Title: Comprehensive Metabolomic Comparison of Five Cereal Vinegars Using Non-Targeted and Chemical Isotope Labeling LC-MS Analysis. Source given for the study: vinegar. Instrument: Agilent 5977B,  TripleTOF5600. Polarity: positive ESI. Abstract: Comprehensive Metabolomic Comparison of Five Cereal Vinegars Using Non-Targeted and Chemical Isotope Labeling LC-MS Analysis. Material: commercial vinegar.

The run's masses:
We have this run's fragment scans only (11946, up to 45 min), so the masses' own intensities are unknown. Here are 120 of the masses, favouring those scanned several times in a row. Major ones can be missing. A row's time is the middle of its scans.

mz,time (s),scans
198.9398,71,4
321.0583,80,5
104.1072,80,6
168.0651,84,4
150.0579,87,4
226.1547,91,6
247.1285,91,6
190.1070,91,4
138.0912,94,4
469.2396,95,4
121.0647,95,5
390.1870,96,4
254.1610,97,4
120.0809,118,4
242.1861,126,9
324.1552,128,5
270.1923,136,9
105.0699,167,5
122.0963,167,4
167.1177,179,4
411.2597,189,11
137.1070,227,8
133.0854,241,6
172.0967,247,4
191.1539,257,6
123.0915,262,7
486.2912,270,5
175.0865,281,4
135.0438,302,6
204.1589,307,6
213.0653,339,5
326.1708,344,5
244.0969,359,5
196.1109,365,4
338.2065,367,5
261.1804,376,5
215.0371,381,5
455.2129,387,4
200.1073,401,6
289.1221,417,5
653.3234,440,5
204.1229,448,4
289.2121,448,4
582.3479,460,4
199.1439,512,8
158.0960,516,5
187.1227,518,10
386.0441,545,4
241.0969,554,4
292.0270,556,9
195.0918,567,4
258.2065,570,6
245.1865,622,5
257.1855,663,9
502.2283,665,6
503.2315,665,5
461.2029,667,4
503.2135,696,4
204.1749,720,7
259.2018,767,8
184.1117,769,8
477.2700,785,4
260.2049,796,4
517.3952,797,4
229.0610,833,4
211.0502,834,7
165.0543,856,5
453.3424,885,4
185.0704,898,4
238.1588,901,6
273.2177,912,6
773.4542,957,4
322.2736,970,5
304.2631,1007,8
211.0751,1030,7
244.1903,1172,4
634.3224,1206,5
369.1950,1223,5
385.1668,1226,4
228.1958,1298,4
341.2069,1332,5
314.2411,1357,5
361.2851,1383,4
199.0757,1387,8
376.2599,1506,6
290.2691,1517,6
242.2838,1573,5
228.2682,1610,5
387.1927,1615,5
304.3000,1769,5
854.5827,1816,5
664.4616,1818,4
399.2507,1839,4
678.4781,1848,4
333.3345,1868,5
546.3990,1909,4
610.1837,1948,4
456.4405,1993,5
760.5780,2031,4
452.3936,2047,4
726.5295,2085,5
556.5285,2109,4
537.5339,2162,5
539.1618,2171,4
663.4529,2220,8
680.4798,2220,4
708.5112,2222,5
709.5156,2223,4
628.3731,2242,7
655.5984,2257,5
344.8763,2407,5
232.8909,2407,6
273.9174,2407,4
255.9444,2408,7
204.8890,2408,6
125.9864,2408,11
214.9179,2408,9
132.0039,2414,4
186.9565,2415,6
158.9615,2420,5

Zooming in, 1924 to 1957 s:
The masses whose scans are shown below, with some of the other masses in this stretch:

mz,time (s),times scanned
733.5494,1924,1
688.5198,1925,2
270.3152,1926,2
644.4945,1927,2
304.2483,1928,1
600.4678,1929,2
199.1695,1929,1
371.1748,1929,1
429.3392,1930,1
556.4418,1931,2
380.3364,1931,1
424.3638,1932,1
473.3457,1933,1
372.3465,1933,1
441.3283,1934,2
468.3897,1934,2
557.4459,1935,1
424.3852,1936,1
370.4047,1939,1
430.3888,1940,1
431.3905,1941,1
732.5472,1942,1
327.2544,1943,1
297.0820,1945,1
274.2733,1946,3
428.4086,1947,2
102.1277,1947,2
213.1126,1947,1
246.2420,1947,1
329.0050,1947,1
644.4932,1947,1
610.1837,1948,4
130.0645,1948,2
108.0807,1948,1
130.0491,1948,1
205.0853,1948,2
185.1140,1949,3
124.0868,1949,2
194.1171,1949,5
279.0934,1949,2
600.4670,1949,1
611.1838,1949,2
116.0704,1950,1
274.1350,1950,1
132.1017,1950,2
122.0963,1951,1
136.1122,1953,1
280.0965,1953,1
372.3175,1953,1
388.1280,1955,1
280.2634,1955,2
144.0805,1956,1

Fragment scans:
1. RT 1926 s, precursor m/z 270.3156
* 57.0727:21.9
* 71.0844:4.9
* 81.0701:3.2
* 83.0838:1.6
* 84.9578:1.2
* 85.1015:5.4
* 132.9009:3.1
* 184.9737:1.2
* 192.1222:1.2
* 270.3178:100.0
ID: Ion formula probably C18H40N+. The call may need more than this one scan.

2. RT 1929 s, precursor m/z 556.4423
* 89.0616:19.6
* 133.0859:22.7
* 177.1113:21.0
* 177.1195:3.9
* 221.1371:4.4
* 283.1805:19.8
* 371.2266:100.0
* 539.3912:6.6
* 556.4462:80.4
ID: [M+NH4]+ of C28H58O9; a weak lead is Octaethylene glycol monododecyl ether, CCCCCCCCCCCCOCCOCCOCCOCCOCCOCCOCCOCCO or something close to it. Estimated probability 0.70. Likely class: Organooxygen compounds.
Peaks: m/z 133.0859 C6H13O3+; m/z 177.1113 C8H17O4+; m/z 283.1805 C15H25NO4+•; m/z 371.2266 C16H35O9+; m/z 556.4462 precursor

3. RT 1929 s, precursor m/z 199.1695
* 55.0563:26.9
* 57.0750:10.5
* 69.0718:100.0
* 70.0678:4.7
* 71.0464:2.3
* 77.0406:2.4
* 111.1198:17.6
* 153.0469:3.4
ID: Ion formula probably C12H23O2+. The call may need more than this one scan. Much of the strong signal is not assigned to this ion.

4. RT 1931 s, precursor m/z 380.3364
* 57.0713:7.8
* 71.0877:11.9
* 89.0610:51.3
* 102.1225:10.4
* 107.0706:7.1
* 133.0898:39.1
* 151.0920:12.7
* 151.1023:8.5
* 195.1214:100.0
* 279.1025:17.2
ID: Fragments with one fitting formula: 107.0706 C4H11O3+, 89.0610 C4H9O2+. Often a marker: 89.0610 (polyethylene glycol unit); isomers are possible. Formula: undetermined. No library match.

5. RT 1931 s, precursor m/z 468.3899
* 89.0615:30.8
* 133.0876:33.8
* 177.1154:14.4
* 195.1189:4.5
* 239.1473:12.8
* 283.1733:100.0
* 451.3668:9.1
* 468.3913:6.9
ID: Ion formula probably C24H54NO7+. A better scan would help confirm this.

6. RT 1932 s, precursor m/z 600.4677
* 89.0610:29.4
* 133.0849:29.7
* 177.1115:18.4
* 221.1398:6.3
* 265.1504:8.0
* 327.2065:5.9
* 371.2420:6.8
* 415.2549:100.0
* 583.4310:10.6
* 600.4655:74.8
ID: Likely Polidocanol, CCCCCCCCCCCCOCCOCCOCCOCCOCCOCCOCCOCCOCCO or a close isomer (C30H62O10, [M+NH4]+). Estimated probability 0.70. Likely class: Organooxygen compounds.
Peaks: m/z 89.0610 C4H9O2+; m/z 177.1115 C8H17O4+; m/z 221.1398 C10H21O5+; m/z 415.2549 C18H39O10+; m/z 600.4655 precursor

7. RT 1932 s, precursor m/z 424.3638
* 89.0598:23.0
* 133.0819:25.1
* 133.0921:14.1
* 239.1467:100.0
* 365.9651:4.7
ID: Ion formula probably C22H50NO6+.

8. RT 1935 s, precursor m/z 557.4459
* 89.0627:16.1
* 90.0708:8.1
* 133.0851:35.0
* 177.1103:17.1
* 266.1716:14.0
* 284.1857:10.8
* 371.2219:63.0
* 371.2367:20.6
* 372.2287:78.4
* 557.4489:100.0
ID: Composition C28H62NO9+; not identified further. What was isolated is the M+1 isotope of that ion.

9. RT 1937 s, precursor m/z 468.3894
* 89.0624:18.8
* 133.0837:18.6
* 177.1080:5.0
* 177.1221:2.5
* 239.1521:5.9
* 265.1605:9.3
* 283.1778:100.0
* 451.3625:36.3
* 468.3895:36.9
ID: Ion C24H54NO7+, likely [M+NH4]+ of C24H50O7; structure open. Estimated probability 0.98. Likely class: Organooxygen compounds.
Chance of each structure for C24H50O7 [M+NH4]+: Hexaethylene glycol monododecyl ether, CCCCCCCCCCCCOCCOCCOCCOCCOCCOCCO: 0.45; CCCCCCCCCCC(C)OCCOCCOCCOCCOCCOCCO (in silico): 0.04; CCCCCCCC(CCCC)OCCOCCOCCOCCOCCOCCO: 0.03; none of these: 0.48
Peaks: m/z 283.1778 C12H27O7+; m/z 451.3625 C24H51O7+ loss of NH3; m/z 468.3895 precursor

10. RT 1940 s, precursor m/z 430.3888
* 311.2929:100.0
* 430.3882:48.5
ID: Composition C25H52NO4+; not identified further. A better scan would help confirm this.

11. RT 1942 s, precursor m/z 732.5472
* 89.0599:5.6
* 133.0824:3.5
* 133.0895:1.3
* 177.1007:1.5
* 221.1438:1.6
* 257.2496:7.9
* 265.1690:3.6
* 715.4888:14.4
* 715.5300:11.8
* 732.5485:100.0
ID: Ion formula probably C36H78NO13+.

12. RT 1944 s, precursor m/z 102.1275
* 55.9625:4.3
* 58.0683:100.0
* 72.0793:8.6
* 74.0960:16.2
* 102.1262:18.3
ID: Ion formula probably C6H16N+. The call may need more than this one scan. Much of the strong signal is not assigned to this ion.

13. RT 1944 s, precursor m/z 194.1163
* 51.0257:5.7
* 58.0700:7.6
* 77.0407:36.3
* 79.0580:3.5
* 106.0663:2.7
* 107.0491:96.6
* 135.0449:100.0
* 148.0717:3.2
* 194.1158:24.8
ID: Composition C11H16NO2+; not identified further. Estimated probability 1.00.
Peaks: m/z 107.0491 C7H7O+ loss of C4H9NO; m/z 135.0449 C8H7O2+ loss of C3H9N; m/z 194.1158 precursor

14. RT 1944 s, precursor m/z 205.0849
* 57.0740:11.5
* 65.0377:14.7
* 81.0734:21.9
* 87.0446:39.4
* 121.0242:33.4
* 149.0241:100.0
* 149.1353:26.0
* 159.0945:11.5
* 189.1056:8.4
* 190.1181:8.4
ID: Composition C12H13O3+; not identified further. Estimated probability 0.91. Likely class: Benzene and substituted derivatives.
Peaks: m/z 65.0377 C5H5+; m/z 87.0446 C4H7O2+; m/z 149.0241 C8H5O3+ loss of C4H8

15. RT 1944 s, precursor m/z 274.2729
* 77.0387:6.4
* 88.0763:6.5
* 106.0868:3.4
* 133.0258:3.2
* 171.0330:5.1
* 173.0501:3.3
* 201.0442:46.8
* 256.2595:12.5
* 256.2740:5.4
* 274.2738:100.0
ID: Ion C16H36NO2+, likely [M+NH4]+ of C16H32O2; structure open.

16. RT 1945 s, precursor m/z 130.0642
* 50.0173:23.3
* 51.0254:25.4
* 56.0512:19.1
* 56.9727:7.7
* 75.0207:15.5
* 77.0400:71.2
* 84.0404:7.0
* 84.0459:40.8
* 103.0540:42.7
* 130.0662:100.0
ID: Ion formula probably C9H8N+. A better scan would help confirm this.

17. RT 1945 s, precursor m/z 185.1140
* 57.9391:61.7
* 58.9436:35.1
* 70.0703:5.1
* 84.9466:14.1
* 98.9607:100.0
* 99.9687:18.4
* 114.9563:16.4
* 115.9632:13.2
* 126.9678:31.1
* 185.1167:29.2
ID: Reads as inorganic or metal-containing ion. Estimated probability 0.80.

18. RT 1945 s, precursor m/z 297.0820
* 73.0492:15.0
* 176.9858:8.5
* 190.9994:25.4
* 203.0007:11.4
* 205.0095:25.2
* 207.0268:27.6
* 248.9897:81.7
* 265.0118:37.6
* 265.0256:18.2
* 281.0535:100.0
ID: Reads as siloxane background ion. Estimated probability 0.95.

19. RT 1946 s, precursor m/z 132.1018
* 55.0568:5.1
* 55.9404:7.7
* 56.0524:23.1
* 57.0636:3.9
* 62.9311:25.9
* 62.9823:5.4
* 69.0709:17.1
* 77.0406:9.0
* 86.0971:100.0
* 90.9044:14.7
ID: Ion C6H14NO2+, likely [M+H]+ of C6H13NO2; structure open. A better scan would help confirm this. Estimated probability 0.93.
Chance of each structure for C6H13NO2 [M+H]+: Leucine, CC(C)CC(N)C(=O)O: 0.48; Isoleucine, CCC(C)C(N)C(=O)O: 0.09; Norleucine, CCCCC(N)C(=O)O: 0.06; none of these: 0.37
Peaks: m/z 69.0709 C5H9+ loss of CH5NO2; m/z 86.0971 C5H12N+ loss of CH2O2

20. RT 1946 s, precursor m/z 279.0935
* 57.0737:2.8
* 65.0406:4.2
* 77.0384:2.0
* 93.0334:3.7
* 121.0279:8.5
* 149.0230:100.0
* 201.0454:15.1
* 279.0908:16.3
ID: Composition C18H16OP+; not identified further. Much of the strong signal is not assigned to this ion.

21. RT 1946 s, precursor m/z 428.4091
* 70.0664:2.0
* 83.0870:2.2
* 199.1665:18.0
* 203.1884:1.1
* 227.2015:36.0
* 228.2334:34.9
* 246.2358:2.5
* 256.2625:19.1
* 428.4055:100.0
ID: Formula candidates: C26H54NO3+ 0.81. Top candidate: [M+H]+ of C26H53NO3. Under C26H54NO3+: assigned product ions: 256.2625 C16H34NO+, 228.2334 C14H30NO+, 227.2015 C14H27O2+, 70.0664 C4H8N+. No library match.

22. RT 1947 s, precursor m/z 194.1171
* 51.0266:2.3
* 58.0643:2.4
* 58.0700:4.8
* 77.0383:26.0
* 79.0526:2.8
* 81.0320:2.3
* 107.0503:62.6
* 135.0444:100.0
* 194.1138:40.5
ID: Composition C11H16NO2+; not identified further. Estimated probability 1.00.
Peaks: m/z 77.0383 C6H5+; m/z 107.0503 C7H7O+ loss of C4H9NO; m/z 135.0444 C8H7O2+ loss of C3H9N

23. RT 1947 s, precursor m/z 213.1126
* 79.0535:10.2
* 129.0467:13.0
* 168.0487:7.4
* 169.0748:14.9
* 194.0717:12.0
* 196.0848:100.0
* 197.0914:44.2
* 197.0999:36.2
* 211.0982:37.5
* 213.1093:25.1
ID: Ion formula probably C12H13N4+. The call may need more than this one scan.

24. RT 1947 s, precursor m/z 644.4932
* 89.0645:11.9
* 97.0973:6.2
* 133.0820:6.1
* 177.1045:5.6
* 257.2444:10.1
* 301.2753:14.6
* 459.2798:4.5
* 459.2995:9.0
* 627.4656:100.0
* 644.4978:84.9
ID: Ion C32H70NO11+, likely [M+NH4]+ of C32H66O11; structure open. Estimated probability 0.91. Likely class: Organooxygen compounds. A better scan would help confirm this.
Chance of each structure for C32H66O11 [M+NH4]+: CCCCCCCCCCCCOCCOCCOCCOCCOCCOCCOCCOCCOCCOCCO: 0.46; none of these: 0.54
Peaks: m/z 301.2753 C18H37O3+; m/z 459.2798 C20H43O11+; m/z 627.4656 C32H67O11+ loss of NH3; m/z 644.4978 precursor

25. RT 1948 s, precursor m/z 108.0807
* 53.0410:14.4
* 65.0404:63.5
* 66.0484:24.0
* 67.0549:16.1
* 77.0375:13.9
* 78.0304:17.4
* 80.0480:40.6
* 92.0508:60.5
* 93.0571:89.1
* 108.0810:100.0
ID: Ion formula probably C7H10N+. The call may need more than this one scan.

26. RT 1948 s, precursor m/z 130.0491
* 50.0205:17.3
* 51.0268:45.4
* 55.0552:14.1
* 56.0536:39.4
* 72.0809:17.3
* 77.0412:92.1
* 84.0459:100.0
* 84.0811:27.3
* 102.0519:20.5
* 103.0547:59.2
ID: Composition C5H8NO3+; not identified further.

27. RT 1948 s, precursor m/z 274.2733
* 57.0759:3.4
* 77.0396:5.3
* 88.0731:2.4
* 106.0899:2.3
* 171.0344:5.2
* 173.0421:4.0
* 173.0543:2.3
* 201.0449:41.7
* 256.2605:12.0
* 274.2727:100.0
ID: Ion formula probably C16H36NO2+. The call may need more than this one scan.

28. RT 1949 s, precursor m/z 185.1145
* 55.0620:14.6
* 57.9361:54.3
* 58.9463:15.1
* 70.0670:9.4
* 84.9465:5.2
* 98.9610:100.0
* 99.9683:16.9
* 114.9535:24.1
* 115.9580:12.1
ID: Reads as inorganic or metal-containing ion. Estimated probability 0.80.

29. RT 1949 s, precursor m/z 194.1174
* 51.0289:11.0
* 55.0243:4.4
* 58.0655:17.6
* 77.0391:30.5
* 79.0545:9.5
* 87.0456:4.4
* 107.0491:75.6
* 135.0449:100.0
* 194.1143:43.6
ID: Composition C11H16NO2+; not identified further. Estimated probability 1.00.
Chance of each structure for C11H16NO2 [M]+: (4-carboxyphenyl)methyl-trimethylazanium, C[N+](C)(C)Cc1ccc(C(=O)O)cc1: 0.12; C[N+](C)(C)CC(=O)c1ccc(O)cc1 (in silico): 0.05; none of these: 0.83
Peaks: m/z 58.0655 C3H8N+; m/z 77.0391 C6H5+; m/z 79.0545 C6H7+; m/z 107.0491 C7H7O+ loss of C4H9NO; m/z 135.0449 C8H7O2+ loss of C3H9N

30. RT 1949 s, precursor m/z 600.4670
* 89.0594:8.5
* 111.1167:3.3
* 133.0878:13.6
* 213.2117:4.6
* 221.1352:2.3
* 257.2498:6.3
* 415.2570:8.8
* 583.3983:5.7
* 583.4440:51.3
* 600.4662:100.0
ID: Composition C30H66NO10+; not identified further. Estimated probability 0.98.
Peaks: m/z 89.0594 C4H9O2+; m/z 111.1167 C8H15+; m/z 257.2498 C16H33O2+; m/z 415.2570 C18H39O10+; m/z 583.4440 C30H63O10+ loss of NH3; m/z 600.4662 precursor

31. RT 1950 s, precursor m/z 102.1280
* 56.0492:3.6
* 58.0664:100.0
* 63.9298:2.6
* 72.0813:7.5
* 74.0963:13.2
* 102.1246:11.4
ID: [M+H]+ of C6H15N; a weak lead is Triethylamine, CCN(CC)CC or something close to it. Estimated probability 0.52. Likely class: Organonitrogen compounds.
Chance of each structure for C6H15N [M+H]+: Triethylamine, CCN(CC)CC: 0.48; none of these: 0.52
Peaks: m/z 58.0664 C3H8N+ loss of C3H8; m/z 72.0813 C4H10N+ loss of C2H6; m/z 74.0963 C4H12N+ loss of C2H4

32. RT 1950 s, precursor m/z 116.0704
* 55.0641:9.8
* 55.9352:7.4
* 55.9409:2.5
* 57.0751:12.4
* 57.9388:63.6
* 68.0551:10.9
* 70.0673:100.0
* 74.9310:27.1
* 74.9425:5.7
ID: Composition C5H10NO2+; not identified further. May be an in-source fragment. Much of the strong signal is not assigned to this ion.

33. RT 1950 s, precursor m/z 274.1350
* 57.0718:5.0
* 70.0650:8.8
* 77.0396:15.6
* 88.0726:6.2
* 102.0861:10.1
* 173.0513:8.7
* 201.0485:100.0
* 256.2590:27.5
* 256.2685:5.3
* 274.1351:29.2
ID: Fragments with one fitting formula: 77.0396 C6H5+, 70.0650 C4H8N+. Formula: undetermined. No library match.

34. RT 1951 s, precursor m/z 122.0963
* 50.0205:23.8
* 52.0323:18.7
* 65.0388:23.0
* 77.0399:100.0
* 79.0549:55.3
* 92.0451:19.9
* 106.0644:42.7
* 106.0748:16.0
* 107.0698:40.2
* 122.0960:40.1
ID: Ion C8H12N+, likely [M+H]+ of C8H11N; structure open. Estimated probability 0.95.
Chance of each structure for C8H11N [M+H]+: 2,4,6-Trimethylpyridine, Cc1cc(C)nc(C)c1: 0.31; 2,3,5-Trimethylpyridine, Cc1cnc(C)c(C)c1: 0.09; 2,3,6-trimethylpyridine, Cc1ccc(C)c(C)n1: 0.09; 2,4,5-trimethylpyridine, Cc1cc(C)c(C)cn1: 0.03; none of these: 0.48
Peaks: m/z 65.0388 C5H5+ loss of C3H7N; m/z 77.0399 C6H5+ loss of C2H7N; m/z 79.0549 C6H7+ loss of C2H5N; m/z 106.0644 C7H8N+ loss of CH4; m/z 122.0960 precursor

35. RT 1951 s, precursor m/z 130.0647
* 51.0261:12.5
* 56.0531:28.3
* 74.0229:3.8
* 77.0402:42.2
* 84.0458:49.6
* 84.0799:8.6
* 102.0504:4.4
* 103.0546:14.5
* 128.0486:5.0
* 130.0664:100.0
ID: Ion formula probably C9H8N+. Much of the strong signal is not assigned to this ion.

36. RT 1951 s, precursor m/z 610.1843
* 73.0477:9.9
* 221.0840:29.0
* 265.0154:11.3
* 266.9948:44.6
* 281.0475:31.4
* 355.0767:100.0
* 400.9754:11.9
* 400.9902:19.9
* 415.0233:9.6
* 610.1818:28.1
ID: Reads as siloxane background ion. Estimated probability 0.95.

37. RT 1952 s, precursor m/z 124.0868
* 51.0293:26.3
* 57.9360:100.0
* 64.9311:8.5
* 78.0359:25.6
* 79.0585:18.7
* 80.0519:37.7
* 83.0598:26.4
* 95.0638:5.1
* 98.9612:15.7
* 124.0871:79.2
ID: Ion C6H10N3+, likely [M+H]+ of C6H9N3; structure open. Much of the strong signal is not assigned to this ion.

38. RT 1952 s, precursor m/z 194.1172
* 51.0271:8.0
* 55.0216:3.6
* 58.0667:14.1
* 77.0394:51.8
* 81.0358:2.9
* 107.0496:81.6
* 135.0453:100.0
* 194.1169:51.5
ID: Composition C11H16NO2+; not identified further. Estimated probability 1.00.
Peaks: m/z 77.0394 C6H5+; m/z 107.0496 C7H7O+ loss of C4H9NO; m/z 135.0453 C8H7O2+ loss of C3H9N; m/z 194.1169 precursor

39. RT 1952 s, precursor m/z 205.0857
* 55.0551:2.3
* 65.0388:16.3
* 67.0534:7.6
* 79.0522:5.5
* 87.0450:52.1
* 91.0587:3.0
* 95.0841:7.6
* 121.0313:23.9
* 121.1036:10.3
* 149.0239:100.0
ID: Composition C12H13O3+; not identified further. Estimated probability 0.99.
Peaks: m/z 65.0388 C5H5+; m/z 67.0534 C5H7+; m/z 87.0450 C4H7O2+; m/z 149.0239 C8H5O3+ loss of C4H8

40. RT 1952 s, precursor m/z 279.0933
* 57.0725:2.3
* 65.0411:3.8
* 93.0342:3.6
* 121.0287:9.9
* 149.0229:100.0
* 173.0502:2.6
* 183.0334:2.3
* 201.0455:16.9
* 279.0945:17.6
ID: Composition C18H16OP+; not identified further. Much of the strong signal is not assigned to this ion.

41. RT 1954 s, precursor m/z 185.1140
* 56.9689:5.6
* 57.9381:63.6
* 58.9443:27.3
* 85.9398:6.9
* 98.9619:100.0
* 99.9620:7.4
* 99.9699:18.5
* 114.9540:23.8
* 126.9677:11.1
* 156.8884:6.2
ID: Reads as inorganic or metal-containing ion. Estimated probability 0.80.

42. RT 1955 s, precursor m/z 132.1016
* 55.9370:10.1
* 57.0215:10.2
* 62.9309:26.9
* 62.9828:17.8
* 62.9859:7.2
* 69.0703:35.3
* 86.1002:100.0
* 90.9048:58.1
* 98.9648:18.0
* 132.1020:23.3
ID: [M+H]+ of C6H13NO2; a weak lead is Leucine, CC(C)CC(N)C(=O)O or something close to it. Much of the strong signal is not assigned to this ion.

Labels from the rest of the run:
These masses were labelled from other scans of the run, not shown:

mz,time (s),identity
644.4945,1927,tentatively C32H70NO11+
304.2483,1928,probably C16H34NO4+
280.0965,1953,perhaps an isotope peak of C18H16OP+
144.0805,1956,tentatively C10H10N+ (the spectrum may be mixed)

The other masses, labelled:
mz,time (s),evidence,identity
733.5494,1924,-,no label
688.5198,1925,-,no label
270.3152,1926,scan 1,tentatively C18H40N+
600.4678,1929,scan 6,"likely Polidocanol or an isomer, C30H62O10 [M+NH4]+, usually a lab contaminant"
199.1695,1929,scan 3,tentatively C12H23O2+ (the spectrum may be mixed)
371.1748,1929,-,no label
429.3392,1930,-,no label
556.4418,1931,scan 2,"tentatively Octaethylene glycol monododecyl ether or an isomer, C28H58O9 [M+NH4]+, usually a lab contaminant"
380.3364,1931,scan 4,no label
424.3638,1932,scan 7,tentatively C22H50NO6+
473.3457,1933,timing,probably [M+Na]+ of the molecule that gives 468.3897 (C24H50O7)
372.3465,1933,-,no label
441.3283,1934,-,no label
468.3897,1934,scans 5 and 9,probably C24H50O7 [M+NH4]+
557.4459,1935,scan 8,perhaps an isotope peak of C28H62NO9+
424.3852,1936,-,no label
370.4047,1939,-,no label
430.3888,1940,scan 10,probably C25H52NO4+
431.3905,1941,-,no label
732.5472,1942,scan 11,tentatively C36H78NO13+
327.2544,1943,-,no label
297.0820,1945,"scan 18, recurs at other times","probably a siloxane background ion (perhaps background, or a peak's tail)"
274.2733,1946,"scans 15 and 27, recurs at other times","probably C16H32O2 [M+NH4]+ (perhaps background, or a peak's tail)"
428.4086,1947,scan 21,no label
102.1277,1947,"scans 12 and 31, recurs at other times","tentatively Triethylamine or an isomer, C6H15N [M+H]+, usually a lab contaminant (perhaps background, or a peak's tail)"
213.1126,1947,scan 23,tentatively C12H13N4+
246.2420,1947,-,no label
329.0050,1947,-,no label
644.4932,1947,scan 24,probably C32H66O11 [M+NH4]+
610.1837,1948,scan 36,probably a siloxane background ion
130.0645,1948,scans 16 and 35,tentatively C9H8N+
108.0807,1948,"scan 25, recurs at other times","tentatively C7H10N+ (perhaps background, or a peak's tail)"
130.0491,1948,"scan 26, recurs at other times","probably C5H8NO3+ (perhaps background, or a peak's tail)"
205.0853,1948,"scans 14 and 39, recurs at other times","C12H13O3+ (perhaps background, or a peak's tail)"
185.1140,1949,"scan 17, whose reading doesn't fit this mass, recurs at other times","no label (perhaps background, or a peak's tail)"
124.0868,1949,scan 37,probably C6H9N3 [M+H]+ (the spectrum may be mixed)
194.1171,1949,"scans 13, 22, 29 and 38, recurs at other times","C11H16NO2+ (perhaps background, or a peak's tail)"
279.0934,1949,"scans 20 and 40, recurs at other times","probably C18H16OP+ (the spectrum may be mixed) (perhaps background, or a peak's tail)"
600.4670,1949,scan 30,C30H66NO10+
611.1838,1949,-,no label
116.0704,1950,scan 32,probably C5H10NO2+ (the spectrum may be mixed)
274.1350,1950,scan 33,no label
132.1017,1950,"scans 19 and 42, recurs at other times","tentatively Leucine or an isomer, C6H13NO2 [M+H]+ (the spectrum may be mixed) (perhaps background, or a peak's tail)"
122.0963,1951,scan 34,probably C8H11N [M+H]+
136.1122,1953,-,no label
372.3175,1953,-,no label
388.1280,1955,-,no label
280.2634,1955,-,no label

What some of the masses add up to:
- At 1934 s, 2 masses probably come from one molecule, C24H50O7: 468.3897 [M+NH4]+ and 473.3457 [M+Na]+.